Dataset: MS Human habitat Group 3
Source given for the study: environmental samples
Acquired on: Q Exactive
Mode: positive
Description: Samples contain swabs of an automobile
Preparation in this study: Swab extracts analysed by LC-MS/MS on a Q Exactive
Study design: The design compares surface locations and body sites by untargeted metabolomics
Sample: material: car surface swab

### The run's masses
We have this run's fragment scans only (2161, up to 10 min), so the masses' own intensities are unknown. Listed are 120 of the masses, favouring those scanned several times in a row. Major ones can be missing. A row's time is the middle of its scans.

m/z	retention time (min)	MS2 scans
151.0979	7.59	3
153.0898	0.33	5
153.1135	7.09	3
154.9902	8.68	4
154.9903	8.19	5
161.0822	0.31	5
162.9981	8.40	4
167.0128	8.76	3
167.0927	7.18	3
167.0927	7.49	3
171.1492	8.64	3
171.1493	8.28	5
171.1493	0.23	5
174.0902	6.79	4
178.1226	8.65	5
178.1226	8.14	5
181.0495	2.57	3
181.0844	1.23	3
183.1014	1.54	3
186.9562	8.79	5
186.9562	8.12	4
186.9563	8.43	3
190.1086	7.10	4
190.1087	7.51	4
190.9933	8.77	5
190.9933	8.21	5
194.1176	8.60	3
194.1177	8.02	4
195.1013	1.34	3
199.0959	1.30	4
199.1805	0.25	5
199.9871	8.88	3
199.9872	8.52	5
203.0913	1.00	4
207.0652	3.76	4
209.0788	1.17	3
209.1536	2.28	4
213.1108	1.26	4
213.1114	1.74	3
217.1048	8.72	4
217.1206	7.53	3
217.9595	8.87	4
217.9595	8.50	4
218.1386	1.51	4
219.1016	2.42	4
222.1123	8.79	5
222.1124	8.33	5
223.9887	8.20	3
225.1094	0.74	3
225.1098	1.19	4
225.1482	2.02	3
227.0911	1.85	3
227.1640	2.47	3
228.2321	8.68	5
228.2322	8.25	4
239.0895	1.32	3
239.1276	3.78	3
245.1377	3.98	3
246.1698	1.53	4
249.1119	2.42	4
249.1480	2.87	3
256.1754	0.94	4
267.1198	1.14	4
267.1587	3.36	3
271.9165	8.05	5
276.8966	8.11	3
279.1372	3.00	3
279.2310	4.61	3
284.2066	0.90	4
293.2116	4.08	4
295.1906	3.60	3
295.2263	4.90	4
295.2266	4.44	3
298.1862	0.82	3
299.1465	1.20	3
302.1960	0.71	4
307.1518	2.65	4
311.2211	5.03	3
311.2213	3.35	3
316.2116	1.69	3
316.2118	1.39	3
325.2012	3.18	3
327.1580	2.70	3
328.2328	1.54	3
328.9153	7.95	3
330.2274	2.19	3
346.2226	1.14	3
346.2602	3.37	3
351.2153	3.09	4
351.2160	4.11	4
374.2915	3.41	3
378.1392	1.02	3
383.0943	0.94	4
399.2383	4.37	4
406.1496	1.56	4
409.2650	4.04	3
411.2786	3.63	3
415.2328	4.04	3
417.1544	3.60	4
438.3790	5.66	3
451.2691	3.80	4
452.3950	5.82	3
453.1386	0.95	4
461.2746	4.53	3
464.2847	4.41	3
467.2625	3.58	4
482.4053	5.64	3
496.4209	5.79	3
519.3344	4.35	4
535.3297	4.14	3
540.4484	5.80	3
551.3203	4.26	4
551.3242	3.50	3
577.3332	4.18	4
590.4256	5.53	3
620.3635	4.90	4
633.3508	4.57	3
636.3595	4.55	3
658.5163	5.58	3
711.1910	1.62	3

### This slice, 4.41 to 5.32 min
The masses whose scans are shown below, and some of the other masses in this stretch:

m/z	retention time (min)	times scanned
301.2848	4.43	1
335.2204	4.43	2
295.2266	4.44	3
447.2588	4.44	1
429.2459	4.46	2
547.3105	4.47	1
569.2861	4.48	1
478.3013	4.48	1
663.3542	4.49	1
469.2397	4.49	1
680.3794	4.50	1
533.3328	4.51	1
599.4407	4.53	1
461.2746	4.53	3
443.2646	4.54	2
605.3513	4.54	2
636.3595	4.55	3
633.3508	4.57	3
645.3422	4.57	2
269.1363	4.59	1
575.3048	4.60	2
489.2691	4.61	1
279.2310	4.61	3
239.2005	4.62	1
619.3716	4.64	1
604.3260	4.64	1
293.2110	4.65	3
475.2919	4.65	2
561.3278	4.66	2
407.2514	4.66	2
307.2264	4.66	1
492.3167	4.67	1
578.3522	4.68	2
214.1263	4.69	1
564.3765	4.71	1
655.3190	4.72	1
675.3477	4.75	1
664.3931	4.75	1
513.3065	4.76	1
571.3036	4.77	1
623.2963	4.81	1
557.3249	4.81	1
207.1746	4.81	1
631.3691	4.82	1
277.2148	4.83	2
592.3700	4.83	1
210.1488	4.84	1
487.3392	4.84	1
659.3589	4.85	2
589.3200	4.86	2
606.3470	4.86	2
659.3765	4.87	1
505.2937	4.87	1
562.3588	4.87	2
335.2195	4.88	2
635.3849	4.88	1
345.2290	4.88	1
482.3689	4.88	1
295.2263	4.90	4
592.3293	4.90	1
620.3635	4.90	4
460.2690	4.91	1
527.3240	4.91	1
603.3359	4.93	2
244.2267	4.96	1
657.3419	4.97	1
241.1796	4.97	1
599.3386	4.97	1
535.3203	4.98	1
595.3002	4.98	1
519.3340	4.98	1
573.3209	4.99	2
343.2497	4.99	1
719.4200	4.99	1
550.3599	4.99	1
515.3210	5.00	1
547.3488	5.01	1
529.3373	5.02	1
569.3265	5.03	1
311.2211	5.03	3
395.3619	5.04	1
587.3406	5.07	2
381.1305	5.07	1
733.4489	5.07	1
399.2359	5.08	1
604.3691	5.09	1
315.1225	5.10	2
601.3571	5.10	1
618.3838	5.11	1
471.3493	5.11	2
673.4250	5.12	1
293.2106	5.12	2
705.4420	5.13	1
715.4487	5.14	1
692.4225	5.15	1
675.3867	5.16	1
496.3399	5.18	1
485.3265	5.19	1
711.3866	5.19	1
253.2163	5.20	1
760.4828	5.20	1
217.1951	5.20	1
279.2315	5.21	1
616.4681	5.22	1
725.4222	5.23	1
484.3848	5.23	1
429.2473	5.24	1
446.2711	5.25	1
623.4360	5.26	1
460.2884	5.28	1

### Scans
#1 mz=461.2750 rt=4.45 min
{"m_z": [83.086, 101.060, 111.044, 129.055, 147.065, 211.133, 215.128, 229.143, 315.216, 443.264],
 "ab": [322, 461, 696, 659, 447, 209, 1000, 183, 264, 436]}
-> Ion C23H41O9+, likely [M+H]+ of C23H40O9; structure open. Estimated probability 0.86.
Peak assignments: 443.264: C23H39O8+ | 315.216: C17H31O5+ | 229.143: C12H21O4+ | 215.128: C11H19O4+ | 211.133: C12H19O3+ | 147.065: C6H11O4+ | 129.055: C6H9O3+ | 111.044: C6H7O2+ | 101.060: C5H9O2+ | 83.086: C6H11+

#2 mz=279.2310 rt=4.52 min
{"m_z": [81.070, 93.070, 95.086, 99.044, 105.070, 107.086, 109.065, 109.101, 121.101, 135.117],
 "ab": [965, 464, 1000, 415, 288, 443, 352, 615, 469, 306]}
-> C18H30O2, [M+H]+: FA 18:3 or an isomer (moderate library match). Compound class: fatty acid.
Peak assignments: 135.117: C10H15+ | 109.101: C8H13+ | 109.065: C7H9O+ | 107.086: C8H11+ | 105.070: C8H9+ | 95.086: C7H11+ | 93.070: C7H9+ | 81.070: C6H9+

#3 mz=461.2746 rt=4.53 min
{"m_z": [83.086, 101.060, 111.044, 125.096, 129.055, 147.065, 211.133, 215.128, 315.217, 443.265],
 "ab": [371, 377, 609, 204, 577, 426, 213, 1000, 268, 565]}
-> Ion C23H41O9+, likely [M+H]+ of C23H40O9; structure open. Estimated probability 0.78.
Peak assignments: 443.265: C23H39O8+ | 315.217: C17H31O5+ | 215.128: C11H19O4+ | 211.133: C12H19O3+ | 147.065: C6H11O4+ | 129.055: C6H9O3+ | 111.044: C6H7O2+ | 101.060: C5H9O2+ | 83.086: C6H11+

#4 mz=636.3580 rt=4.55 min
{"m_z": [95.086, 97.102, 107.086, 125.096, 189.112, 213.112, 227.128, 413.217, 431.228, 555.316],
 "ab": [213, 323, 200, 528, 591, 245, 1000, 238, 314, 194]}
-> Ion C30H54NO13+, likely [M+NH4]+ of C30H50O13; structure open. Estimated probability 0.98.
Peak assignments: 555.316: C29H47O10+ | 431.228: C21H35O9+ | 413.217: C21H33O8+ | 227.128: C12H19O4+ | 213.112: C11H17O4+ | 189.112: C9H17O4+ | 107.086: C8H11+ | 97.102: C7H13+ | 95.086: C7H11+

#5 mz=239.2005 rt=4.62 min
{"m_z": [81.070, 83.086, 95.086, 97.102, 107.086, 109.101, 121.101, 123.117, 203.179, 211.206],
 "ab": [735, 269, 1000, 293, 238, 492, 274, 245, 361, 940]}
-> The ion is C15H27O2+. Estimated probability 1.00.
Peak assignments: 211.206: C14H27O+ | 203.179: C15H23+ | 123.117: C9H15+ | 109.101: C8H13+ | 107.086: C8H11+ | 97.102: C7H13+ | 95.086: C7H11+ | 83.086: C6H11+ | 81.070: C6H9+

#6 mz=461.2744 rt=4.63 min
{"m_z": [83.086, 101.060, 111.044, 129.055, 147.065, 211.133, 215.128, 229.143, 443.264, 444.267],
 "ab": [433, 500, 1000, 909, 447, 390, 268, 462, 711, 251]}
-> Ion C23H41O9+, likely [M+H]+ of C23H40O9; structure open. Estimated probability 0.86.
Peak assignments: 443.264: C23H39O8+ | 229.143: C12H21O4+ | 215.128: C11H19O4+ | 211.133: C12H19O3+ | 147.065: C6H11O4+ | 129.055: C6H9O3+ | 111.044: C6H7O2+ | 101.060: C5H9O2+ | 83.086: C6H11+

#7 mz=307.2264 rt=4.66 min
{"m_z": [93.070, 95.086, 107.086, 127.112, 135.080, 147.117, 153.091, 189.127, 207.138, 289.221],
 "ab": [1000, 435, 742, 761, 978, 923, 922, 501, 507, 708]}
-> Ion C19H31O3+, likely [M+H]+ of C19H30O3; structure open. Estimated probability 0.80.
Peak assignments: 207.138: C13H19O2+ | 189.127: C13H17O+ | 153.091: C9H13O2+ | 147.117: C11H15+ | 127.112: C8H15O+ | 107.086: C8H11+ | 95.086: C7H11+ | 93.070: C7H9+

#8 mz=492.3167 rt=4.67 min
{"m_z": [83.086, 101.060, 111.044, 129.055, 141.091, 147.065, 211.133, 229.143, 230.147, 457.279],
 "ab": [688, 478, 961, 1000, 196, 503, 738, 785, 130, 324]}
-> Ion C24H46NO9+, likely [M+NH4]+ of C24H42O9; structure open. Estimated probability 0.98.
Ranked candidates for C24H42O9 [M+NH4]+: 15% O=C(O)CCCCC(=O)OCCCCCCOC(=O)CCCCC(=O)OCCCCCCO (in silico) | 85% none of these
Peak assignments: 457.279: C24H41O8+ | 229.143: C12H21O4+ | 211.133: C12H19O3+ | 147.065: C6H11O4+ | 141.091: C8H13O2+ | 129.055: C6H9O3+ | 111.044: C6H7O2+ | 101.060: C5H9O2+ | 83.086: C6H11+

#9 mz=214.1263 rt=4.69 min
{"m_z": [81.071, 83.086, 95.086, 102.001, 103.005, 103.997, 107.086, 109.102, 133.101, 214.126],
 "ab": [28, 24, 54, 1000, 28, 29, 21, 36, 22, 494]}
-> Best structure, with high confidence: Octhilinone, CCCCCCCCn1sccc1=O (C11H19NOS, [M+H]+). Estimated probability 0.91.
Ranked candidates for C11H19NOS [M+H]+: 91% Octhilinone, CCCCCCCCn1sccc1=O | 9% none of these
Peak assignments: 214.126: C11H20NOS+ precursor | 102.001: C3H4NOS+ | 95.086: C7H11+

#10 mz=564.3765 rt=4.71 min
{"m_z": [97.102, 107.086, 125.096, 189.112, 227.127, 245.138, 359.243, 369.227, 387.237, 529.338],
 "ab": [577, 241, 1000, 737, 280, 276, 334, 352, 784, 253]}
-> Ion C28H54NO10+, likely [M+NH4]+ of C28H50O10; structure open. Estimated probability 0.96.
Peak assignments: 529.338: C28H49O9+ | 387.237: C20H35O7+ | 359.243: C19H35O6+ | 245.138: C12H21O5+ | 227.127: C12H19O4+ | 189.112: C9H17O4+ | 107.086: C8H11+ | 97.102: C7H13+

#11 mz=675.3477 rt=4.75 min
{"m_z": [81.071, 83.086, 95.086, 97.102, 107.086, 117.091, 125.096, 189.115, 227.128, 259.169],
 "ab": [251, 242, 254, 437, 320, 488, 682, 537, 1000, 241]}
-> Fragments with one fitting formula: 117.091 C6H13O2+, 107.086 C8H11+, 97.102 C7H13+, 95.086 C7H11+, 83.086 C6H11+, 81.071 C6H9+. Candidate ion formulas, none certain: C35H51N2O11+, score 0.13. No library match.

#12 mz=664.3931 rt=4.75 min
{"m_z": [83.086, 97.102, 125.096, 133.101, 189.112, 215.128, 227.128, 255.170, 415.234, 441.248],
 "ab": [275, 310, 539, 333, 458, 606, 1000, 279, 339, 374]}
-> Ion C32H58NO13+, likely [M+NH4]+ of C32H54O13; structure open. Estimated probability 0.96.
Peak assignments: 441.248: C23H37O8+ | 415.234: C21H35O8+ | 227.128: C12H19O4+ | 215.128: C11H19O4+ | 189.112: C9H17O4+ | 133.101: C10H13+ | 97.102: C7H13+ | 83.086: C6H11+

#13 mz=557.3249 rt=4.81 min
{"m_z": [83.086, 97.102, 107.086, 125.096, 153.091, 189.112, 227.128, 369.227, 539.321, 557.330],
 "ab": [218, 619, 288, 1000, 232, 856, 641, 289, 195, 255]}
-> Fragments with one fitting formula: 107.086 C8H11+, 97.102 C7H13+, 83.086 C6H11+. Candidate ion formulas, none certain: C36H45O5+, score 0.27. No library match.

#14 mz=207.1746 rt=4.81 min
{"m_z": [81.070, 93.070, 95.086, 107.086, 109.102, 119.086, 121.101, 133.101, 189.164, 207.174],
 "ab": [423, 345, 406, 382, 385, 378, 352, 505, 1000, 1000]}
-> The ion is C14H23O+. Estimated probability 1.00.
Peak assignments: 207.174: C14H23O+ precursor | 189.164: C14H21+ | 133.101: C10H13+ | 119.086: C9H11+ | 109.102: C8H13+ | 107.086: C8H11+ | 95.086: C7H11+ | 93.070: C7H9+ | 81.070: C6H9+

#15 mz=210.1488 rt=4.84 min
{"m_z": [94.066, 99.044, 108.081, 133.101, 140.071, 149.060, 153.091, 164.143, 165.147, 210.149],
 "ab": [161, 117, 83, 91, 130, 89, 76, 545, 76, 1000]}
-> The ion is C12H20NO2+. Estimated probability 1.00.
Peak assignments: 210.149: C12H20NO2+ precursor | 164.143: C11H18N+ | 153.091: C9H13O2+ | 140.071: C7H10NO2+ | 133.101: C10H13+ | 108.081: C7H10N+ | 99.044: C5H7O2+ | 94.066: C6H8N+

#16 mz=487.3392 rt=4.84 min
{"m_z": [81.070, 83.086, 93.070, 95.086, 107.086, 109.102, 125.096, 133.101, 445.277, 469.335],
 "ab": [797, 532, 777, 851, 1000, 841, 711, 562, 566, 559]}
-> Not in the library, but it fragments like 11-Keto-beta-boswellic acid (CC1CCC2(C)CCC3(C)C(=CC(=O)C4C5(C)CCC(O)C(C)(C(=O)O)C5CCC43C)C2C1C) offset by +15.9949 = +O. Likely C30H46O5, observed as [M+H]+. The scaffold is a hypothesis.
Peak assignments: 133.101: C10H13+ | 109.102: C8H13+ | 107.086: C8H11+ | 95.086: C7H11+ | 93.070: C7H9+ | 83.086: C6H11+ | 81.070: C6H9+

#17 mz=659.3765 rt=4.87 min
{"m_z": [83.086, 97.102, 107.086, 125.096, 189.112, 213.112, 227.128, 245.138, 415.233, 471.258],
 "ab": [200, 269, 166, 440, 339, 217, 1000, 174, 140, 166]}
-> Fragments with one fitting formula: 107.086 C8H11+, 97.102 C7H13+, 83.086 C6H11+. Candidate ion formulas, none certain: C35H56NaO10+, score 0.11; C37H55O10+, score 0.10. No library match.

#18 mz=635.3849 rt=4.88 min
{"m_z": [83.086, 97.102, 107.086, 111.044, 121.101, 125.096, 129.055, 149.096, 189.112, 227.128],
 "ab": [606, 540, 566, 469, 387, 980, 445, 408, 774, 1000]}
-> Fragments with one fitting formula: 129.055 C6H9O3+, 111.044 C6H7O2+, 107.086 C8H11+, 97.102 C7H13+, 83.086 C6H11+. No confident formula. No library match.

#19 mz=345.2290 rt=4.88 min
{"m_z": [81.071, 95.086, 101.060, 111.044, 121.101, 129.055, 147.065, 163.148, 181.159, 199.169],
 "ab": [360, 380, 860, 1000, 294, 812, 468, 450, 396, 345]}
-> Ion C18H33O6+, likely [M+H]+ of C18H32O6; structure open. Estimated probability 0.95.
Ranked candidates for C18H32O6 [M+H]+: 12% O=C(O)CCCCCCCCCCCOC(=O)CCCCC(=O)O (in silico) | 88% none of these
Peak assignments: 199.169: C12H23O2+ | 181.159: C12H21O+ | 163.148: C12H19+ | 147.065: C6H11O4+ | 129.055: C6H9O3+ | 111.044: C6H7O2+ | 101.060: C5H9O2+ | 95.086: C7H11+ | 81.071: C6H9+

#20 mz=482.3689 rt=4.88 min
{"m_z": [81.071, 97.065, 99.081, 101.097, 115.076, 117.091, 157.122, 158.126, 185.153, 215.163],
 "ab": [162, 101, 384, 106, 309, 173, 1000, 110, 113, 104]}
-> Ion C24H52NO8+, likely [M+NH4]+ of C24H48O8; structure open. Estimated probability 0.93.
Peak assignments: 185.153: C11H21O2+ | 157.122: C9H17O2+ | 117.091: C6H13O2+ | 115.076: C6H11O2+ | 101.097: C6H13O+ | 99.081: C6H11O+ | 97.065: C6H9O+ | 81.071: C6H9+

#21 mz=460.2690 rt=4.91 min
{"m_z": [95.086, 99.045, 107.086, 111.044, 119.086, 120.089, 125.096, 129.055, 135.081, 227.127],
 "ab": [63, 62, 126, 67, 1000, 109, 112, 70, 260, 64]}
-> Formula only (level 4): C25H35N5O2, [M+Na]+.
Peak assignments: 227.127: C11H16N4Na+ | 119.086: C9H11+ | 111.044: C6H7O2+ | 107.086: C8H11+ | 99.045: C5H7O2+ | 95.086: C7H11+

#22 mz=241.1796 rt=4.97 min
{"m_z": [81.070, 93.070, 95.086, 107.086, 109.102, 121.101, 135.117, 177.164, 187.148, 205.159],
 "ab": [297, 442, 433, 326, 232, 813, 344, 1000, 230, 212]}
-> The ion is C14H25O3+. Estimated probability 0.99.
Peak assignments: 205.159: C14H21O+ | 187.148: C14H19+ | 177.164: C13H21+ | 135.117: C10H15+ | 109.102: C8H13+ | 107.086: C8H11+ | 95.086: C7H11+ | 93.070: C7H9+ | 81.070: C6H9+

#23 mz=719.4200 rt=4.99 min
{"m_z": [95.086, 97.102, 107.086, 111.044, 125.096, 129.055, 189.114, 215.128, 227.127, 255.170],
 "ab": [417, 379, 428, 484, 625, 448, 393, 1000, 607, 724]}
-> Fragments with one fitting formula: 129.055 C6H9O3+, 111.044 C6H7O2+, 107.086 C8H11+, 97.102 C7H13+, 95.086 C7H11+. No confident formula. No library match.

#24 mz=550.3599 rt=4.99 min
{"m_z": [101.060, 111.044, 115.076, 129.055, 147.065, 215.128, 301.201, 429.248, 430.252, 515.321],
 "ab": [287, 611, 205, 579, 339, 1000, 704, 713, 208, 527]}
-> Ion C27H52NO10+, likely [M+NH4]+ of C27H48O10; structure open. Estimated probability 0.93.
Peak assignments: 515.321: C27H47O9+ | 301.201: C16H29O5+ | 215.128: C11H19O4+ | 147.065: C6H11O4+ | 129.055: C6H9O3+ | 115.076: C6H11O2+ | 111.044: C6H7O2+ | 101.060: C5H9O2+

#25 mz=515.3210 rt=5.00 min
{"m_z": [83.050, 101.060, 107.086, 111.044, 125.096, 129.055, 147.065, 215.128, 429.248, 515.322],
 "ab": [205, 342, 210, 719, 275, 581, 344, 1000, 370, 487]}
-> Appears at about the same time as scan 24, and the two masses fit one molecule, C27H48O10, as [M+NH4]+ there and [M+H-H2O]+ here. That would make the ion C27H47O9+.
Peak assignments: 515.322: C27H47O9+ precursor | 429.248: C22H37O8+ | 215.128: C11H19O4+ | 147.065: C6H11O4+ | 129.055: C6H9O3+ | 111.044: C6H7O2+ | 107.086: C8H11+ | 101.060: C5H9O2+ | 83.050: C5H7O+

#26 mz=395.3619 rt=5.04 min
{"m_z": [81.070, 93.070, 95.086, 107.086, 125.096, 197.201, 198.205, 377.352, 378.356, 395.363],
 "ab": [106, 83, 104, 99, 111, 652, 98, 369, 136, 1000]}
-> Best ion formula, uncertain: C24H47N2O2+. Estimated probability 0.83.
Peak assignments: 395.363: C24H47N2O2+ precursor | 377.352: C24H45N2O+ | 197.201: C12H25N2+ | 107.086: C8H11+ | 95.086: C7H11+ | 93.070: C7H9+ | 81.070: C6H9+

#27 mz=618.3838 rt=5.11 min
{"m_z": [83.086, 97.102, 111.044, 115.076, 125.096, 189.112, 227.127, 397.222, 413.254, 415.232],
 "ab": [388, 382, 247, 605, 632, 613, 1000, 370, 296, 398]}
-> Ion C31H56NO11+, likely [M+NH4]+ of C31H52O11; structure open. Estimated probability 0.92.
Peak assignments: 415.232: C21H35O8+ | 413.254: C22H37O7+ | 397.222: C21H33O7+ | 227.127: C12H19O4+ | 189.112: C9H17O4+ | 115.076: C6H11O2+ | 111.044: C6H7O2+ | 97.102: C7H13+ | 83.086: C6H11+

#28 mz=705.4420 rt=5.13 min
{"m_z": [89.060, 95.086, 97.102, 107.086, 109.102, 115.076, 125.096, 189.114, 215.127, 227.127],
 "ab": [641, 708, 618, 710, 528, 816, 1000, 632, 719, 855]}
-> Candidate ion formulas, none certain: C36H65O13+, score 0.65. If right, neutral C36H64O13, [M+H]+. If C36H65O13+: assigned product ions: 227.127 C12H19O4+, 215.127 C11H19O4+, 115.076 C6H11O2+, 109.102 C8H13+, 107.086 C8H11+, 97.102 C7H13+, 95.086 C7H11+, 89.060 C4H9O2+. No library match.

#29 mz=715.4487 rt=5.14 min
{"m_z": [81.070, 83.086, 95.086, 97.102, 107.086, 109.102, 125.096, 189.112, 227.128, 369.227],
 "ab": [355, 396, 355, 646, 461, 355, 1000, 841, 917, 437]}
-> Fragments with one fitting formula: 109.102 C8H13+, 107.086 C8H11+, 97.102 C7H13+, 95.086 C7H11+, 83.086 C6H11+, 81.070 C6H9+. Candidate ion formulas, none certain: C34H67O15+, score 0.31. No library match.

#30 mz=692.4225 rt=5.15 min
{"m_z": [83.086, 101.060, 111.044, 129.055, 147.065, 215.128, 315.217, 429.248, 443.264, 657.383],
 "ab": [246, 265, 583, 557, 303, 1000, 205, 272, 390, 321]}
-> Ion C34H62NO13+, likely [M+NH4]+ of C34H58O13; structure open. Estimated probability 0.95.
Peak assignments: 657.383: C34H57O12+ | 443.264: C23H39O8+ | 429.248: C22H37O8+ | 315.217: C17H31O5+ | 215.128: C11H19O4+ | 147.065: C6H11O4+ | 129.055: C6H9O3+ | 111.044: C6H7O2+ | 101.060: C5H9O2+ | 83.086: C6H11+

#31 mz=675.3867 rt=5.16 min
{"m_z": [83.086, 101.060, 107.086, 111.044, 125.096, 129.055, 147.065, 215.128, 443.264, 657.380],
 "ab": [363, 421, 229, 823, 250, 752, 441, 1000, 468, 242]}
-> Fragments with one fitting formula: 129.055 C6H9O3+, 111.044 C6H7O2+, 107.086 C8H11+, 101.060 C5H9O2+, 83.086 C6H11+. No confident formula. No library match.

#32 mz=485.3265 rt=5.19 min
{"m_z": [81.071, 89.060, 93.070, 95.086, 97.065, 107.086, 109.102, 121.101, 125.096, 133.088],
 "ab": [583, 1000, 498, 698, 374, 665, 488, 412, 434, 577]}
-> Best ion formula, uncertain: C30H45O5+. Estimated probability 0.78.
Peak assignments: 109.102: C8H13+ | 107.086: C8H11+ | 97.065: C6H9O+ | 95.086: C7H11+ | 93.070: C7H9+ | 81.071: C6H9+

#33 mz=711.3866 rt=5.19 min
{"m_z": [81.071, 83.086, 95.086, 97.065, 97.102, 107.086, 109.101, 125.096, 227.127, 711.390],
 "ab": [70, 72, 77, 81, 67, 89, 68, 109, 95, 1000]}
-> Fragments with one fitting formula: 109.101 C8H13+, 107.086 C8H11+, 97.102 C7H13+, 97.065 C6H9O+, 95.086 C7H11+, 83.086 C6H11+, 81.071 C6H9+. No confident formula. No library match.

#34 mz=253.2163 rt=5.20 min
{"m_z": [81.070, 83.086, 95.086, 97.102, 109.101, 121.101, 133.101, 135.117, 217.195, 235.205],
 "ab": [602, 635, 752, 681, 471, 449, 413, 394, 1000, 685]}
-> The ion is C16H29O2+. Estimated probability 1.00.
Peak assignments: 235.205: C16H27O+ | 217.195: C16H25+ | 135.117: C10H15+ | 133.101: C10H13+ | 109.101: C8H13+ | 97.102: C7H13+ | 95.086: C7H11+ | 83.086: C6H11+ | 81.070: C6H9+

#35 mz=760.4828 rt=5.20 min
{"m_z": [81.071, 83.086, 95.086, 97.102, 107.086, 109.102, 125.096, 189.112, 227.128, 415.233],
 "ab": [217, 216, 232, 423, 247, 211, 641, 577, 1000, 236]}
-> Ion C39H70NO13+, likely [M+NH4]+ of C39H66O13; structure open. Estimated probability 0.94.
Peak assignments: 415.233: C21H35O8+ | 227.128: C12H19O4+ | 189.112: C9H17O4+ | 109.102: C8H13+ | 107.086: C8H11+ | 97.102: C7H13+ | 95.086: C7H11+ | 83.086: C6H11+ | 81.071: C6H9+

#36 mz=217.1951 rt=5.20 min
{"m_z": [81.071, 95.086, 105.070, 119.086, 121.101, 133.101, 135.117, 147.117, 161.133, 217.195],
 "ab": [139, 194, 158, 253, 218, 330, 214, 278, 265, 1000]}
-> The ion is C16H25+. Estimated probability 1.00.
Peak assignments: 217.195: C16H25+ precursor | 161.133: C12H17+ | 147.117: C11H15+ | 135.117: C10H15+ | 133.101: C10H13+ | 119.086: C9H11+ | 105.070: C8H9+ | 95.086: C7H11+ | 81.071: C6H9+

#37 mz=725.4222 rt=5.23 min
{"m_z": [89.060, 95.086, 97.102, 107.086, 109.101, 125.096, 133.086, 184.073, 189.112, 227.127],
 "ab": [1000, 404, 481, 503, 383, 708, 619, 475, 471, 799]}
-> Fragments with one fitting formula: 133.086 C6H13O3+, 109.101 C8H13+, 107.086 C8H11+, 97.102 C7H13+, 95.086 C7H11+, 89.060 C4H9O2+. Possible markers: 133.086 (polyethylene glycol unit), 89.060 (polyethylene glycol unit). Candidate ion formulas, none certain: C37H61N2O12+, score 0.13. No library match.

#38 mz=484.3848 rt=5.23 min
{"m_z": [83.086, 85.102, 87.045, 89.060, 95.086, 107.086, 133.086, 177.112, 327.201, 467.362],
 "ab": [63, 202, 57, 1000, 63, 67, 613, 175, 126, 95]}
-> Ion C24H54NO8+, likely [M+NH4]+ of C24H50O8; structure open. Estimated probability 0.99. Likely class: Organooxygen compounds.
Ranked candidates for C24H50O8 [M+NH4]+: 50% CCCCCCCCCCOCCOCCOCCOCCOCCOCCOCCO | 50% none of these
Peak assignments: 327.201: C14H31O8+ | 177.112: C8H17O4+ | 133.086: C6H13O3+ | 107.086: C8H11+ | 95.086: C7H11+ | 89.060: C4H9O2+ | 87.045: C4H7O2+ | 85.102: C6H13+ | 83.086: C6H11+

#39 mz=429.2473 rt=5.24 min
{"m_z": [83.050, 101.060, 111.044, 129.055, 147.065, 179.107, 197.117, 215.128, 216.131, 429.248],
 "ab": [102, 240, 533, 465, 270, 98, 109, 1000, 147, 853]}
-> The ion is C22H37O8+. Estimated probability 0.99.
Peak assignments: 429.248: C22H37O8+ precursor | 215.128: C11H19O4+ | 197.117: C11H17O3+ | 179.107: C11H15O2+ | 147.065: C6H11O4+ | 129.055: C6H9O3+ | 111.044: C6H7O2+ | 101.060: C5H9O2+ | 83.050: C5H7O+

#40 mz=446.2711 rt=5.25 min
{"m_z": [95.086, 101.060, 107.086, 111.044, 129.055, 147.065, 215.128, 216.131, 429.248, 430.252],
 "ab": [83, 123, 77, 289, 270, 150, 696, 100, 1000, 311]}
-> Fragments with one fitting formula: 129.055 C6H9O3+, 111.044 C6H7O2+, 107.086 C8H11+, 101.060 C5H9O2+, 95.086 C7H11+. No confident formula. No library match.

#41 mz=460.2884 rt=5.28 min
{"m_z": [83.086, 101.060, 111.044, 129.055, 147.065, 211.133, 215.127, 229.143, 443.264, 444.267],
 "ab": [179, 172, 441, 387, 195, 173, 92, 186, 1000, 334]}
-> Ion C23H42NO8+, likely [M+NH4]+ of C23H38O8; structure open. Estimated probability 0.97.
Ranked candidates for C23H38O8 [M+NH4]+: 17% CC1(C)COC(=O)CCCCC(=O)OCCCCCCOC(=O)CCCCC(=O)OC1 | 10% CC1(C)CCOC(=O)CCCCC(=O)OCC(C)(C)COC(=O)CCCCC(=O)OC1 (in silico) | 73% none of these
Peak assignments: 443.264: C23H39O8+ | 229.143: C12H21O4+ | 215.127: C11H19O4+ | 211.133: C12H19O3+ | 147.065: C6H11O4+ | 129.055: C6H9O3+ | 111.044: C6H7O2+ | 101.060: C5H9O2+ | 83.086: C6H11+

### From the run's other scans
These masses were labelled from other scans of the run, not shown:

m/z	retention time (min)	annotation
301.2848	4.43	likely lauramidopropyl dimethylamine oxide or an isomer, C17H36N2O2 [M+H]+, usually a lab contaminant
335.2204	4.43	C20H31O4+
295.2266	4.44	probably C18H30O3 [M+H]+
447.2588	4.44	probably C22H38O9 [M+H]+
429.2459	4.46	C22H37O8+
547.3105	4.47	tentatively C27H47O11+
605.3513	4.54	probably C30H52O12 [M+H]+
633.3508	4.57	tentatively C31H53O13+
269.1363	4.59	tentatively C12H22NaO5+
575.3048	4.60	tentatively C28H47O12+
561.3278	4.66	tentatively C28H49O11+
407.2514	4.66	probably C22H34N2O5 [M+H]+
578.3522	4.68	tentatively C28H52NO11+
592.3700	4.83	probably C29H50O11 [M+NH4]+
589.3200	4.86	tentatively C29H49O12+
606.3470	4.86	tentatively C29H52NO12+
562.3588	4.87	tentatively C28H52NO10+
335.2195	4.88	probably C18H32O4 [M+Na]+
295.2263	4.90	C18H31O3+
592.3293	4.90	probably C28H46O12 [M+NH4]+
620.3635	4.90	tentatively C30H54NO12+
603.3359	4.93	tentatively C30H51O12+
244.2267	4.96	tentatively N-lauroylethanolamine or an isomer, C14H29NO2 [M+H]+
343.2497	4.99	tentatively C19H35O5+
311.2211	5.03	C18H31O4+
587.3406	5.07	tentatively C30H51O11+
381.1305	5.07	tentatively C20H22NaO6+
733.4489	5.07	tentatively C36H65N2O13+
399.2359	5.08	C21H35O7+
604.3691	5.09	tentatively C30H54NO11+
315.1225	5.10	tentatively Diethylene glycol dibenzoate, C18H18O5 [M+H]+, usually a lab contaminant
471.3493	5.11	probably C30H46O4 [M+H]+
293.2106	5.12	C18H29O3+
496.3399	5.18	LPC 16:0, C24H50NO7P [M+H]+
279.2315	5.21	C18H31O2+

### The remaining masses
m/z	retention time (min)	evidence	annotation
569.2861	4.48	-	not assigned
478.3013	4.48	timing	probably [M+NH4]+ of the molecule that gives 461.2746 (C23H40O9)
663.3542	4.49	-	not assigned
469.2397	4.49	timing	probably [M+Na]+ of the molecule that gives 447.2588 (C22H38O9)
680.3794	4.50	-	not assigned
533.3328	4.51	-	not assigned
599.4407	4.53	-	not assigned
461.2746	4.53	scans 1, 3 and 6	probably C23H40O9 [M+H]+
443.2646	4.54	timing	probably [M+H-H2O]+ of the molecule that gives 461.2746 (C23H40O9)
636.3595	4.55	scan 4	probably C30H50O13 [M+NH4]+
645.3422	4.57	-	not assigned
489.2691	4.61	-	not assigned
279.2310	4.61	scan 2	tentatively FA 18:3 or an isomer, C18H30O2 [M+H]+
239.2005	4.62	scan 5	C15H27O2+
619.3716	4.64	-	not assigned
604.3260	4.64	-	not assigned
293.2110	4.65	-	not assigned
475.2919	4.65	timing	probably [M+H]+ of the molecule that gives 492.3167 (C24H42O9)
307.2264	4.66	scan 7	probably C19H30O3 [M+H]+
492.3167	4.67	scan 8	probably C24H42O9 [M+NH4]+
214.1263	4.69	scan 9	Octhilinone, C11H19NOS [M+H]+, usually a lab contaminant
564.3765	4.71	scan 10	probably C28H50O10 [M+NH4]+
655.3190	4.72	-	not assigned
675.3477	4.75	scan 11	not assigned
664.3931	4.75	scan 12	probably C32H54O13 [M+NH4]+
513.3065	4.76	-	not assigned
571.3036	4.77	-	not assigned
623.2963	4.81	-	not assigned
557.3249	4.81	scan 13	not assigned
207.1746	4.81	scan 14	C14H23O+
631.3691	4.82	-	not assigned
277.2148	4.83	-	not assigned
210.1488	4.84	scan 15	C12H20NO2+
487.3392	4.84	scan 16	probably C30H46O5 [M+H]+
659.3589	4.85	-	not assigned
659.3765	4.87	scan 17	not assigned
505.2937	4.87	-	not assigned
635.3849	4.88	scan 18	not assigned
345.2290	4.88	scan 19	probably C18H32O6 [M+H]+
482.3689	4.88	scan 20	probably C24H48O8 [M+NH4]+
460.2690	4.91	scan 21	probably C25H35N5O2 [M+Na]+
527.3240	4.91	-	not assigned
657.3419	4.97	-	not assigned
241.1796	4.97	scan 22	C14H25O3+
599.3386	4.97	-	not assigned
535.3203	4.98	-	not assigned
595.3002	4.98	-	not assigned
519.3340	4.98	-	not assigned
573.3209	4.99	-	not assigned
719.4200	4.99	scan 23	not assigned
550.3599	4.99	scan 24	probably C27H48O10 [M+NH4]+
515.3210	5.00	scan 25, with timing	probably [M+H-H2O]+ of the molecule that gives 550.3599 (C27H48O10)
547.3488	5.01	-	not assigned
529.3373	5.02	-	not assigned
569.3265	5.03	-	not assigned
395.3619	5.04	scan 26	tentatively C24H47N2O2+
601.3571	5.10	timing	probably [M+H]+ of the molecule that gives 618.3838 (C31H52O11)
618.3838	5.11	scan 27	probably C31H52O11 [M+NH4]+
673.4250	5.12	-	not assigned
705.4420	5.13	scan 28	not assigned
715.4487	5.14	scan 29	not assigned
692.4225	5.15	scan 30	probably C34H58O13 [M+NH4]+
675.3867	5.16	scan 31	not assigned
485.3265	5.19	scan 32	tentatively C30H45O5+
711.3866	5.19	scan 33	not assigned
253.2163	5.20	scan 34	C16H29O2+
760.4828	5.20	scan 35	probably C39H66O13 [M+NH4]+
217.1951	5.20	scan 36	C16H25+
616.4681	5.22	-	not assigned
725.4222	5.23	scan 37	not assigned
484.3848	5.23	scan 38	probably C24H50O8 [M+NH4]+
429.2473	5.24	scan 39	C22H37O8+
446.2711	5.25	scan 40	not assigned
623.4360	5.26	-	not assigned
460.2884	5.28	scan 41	probably C23H38O8 [M+NH4]+

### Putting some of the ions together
- At 4.44 min, 2 masses probably come from one molecule, C22H38O9: 447.2588 [M+H]+ and 469.2397 [M+Na]+.
- At 4.53 min, 3 masses probably come from one molecule, C23H40O9: 461.2746 [M+H]+, 478.3013 [M+NH4]+ and 443.2646 [M+H-H2O]+.
- At 4.67 min, 2 masses probably come from one molecule, C24H42O9: 492.3167 [M+NH4]+ and 475.2919 [M+H]+.
- At 4.99 min, 2 masses probably come from one molecule, C27H48O10: 550.3599 [M+NH4]+ and 515.3210 [M+H-H2O]+.
- At 5.11 min, 2 masses probably come from one molecule, C31H52O11: 618.3838 [M+NH4]+ and 601.3571 [M+H]+.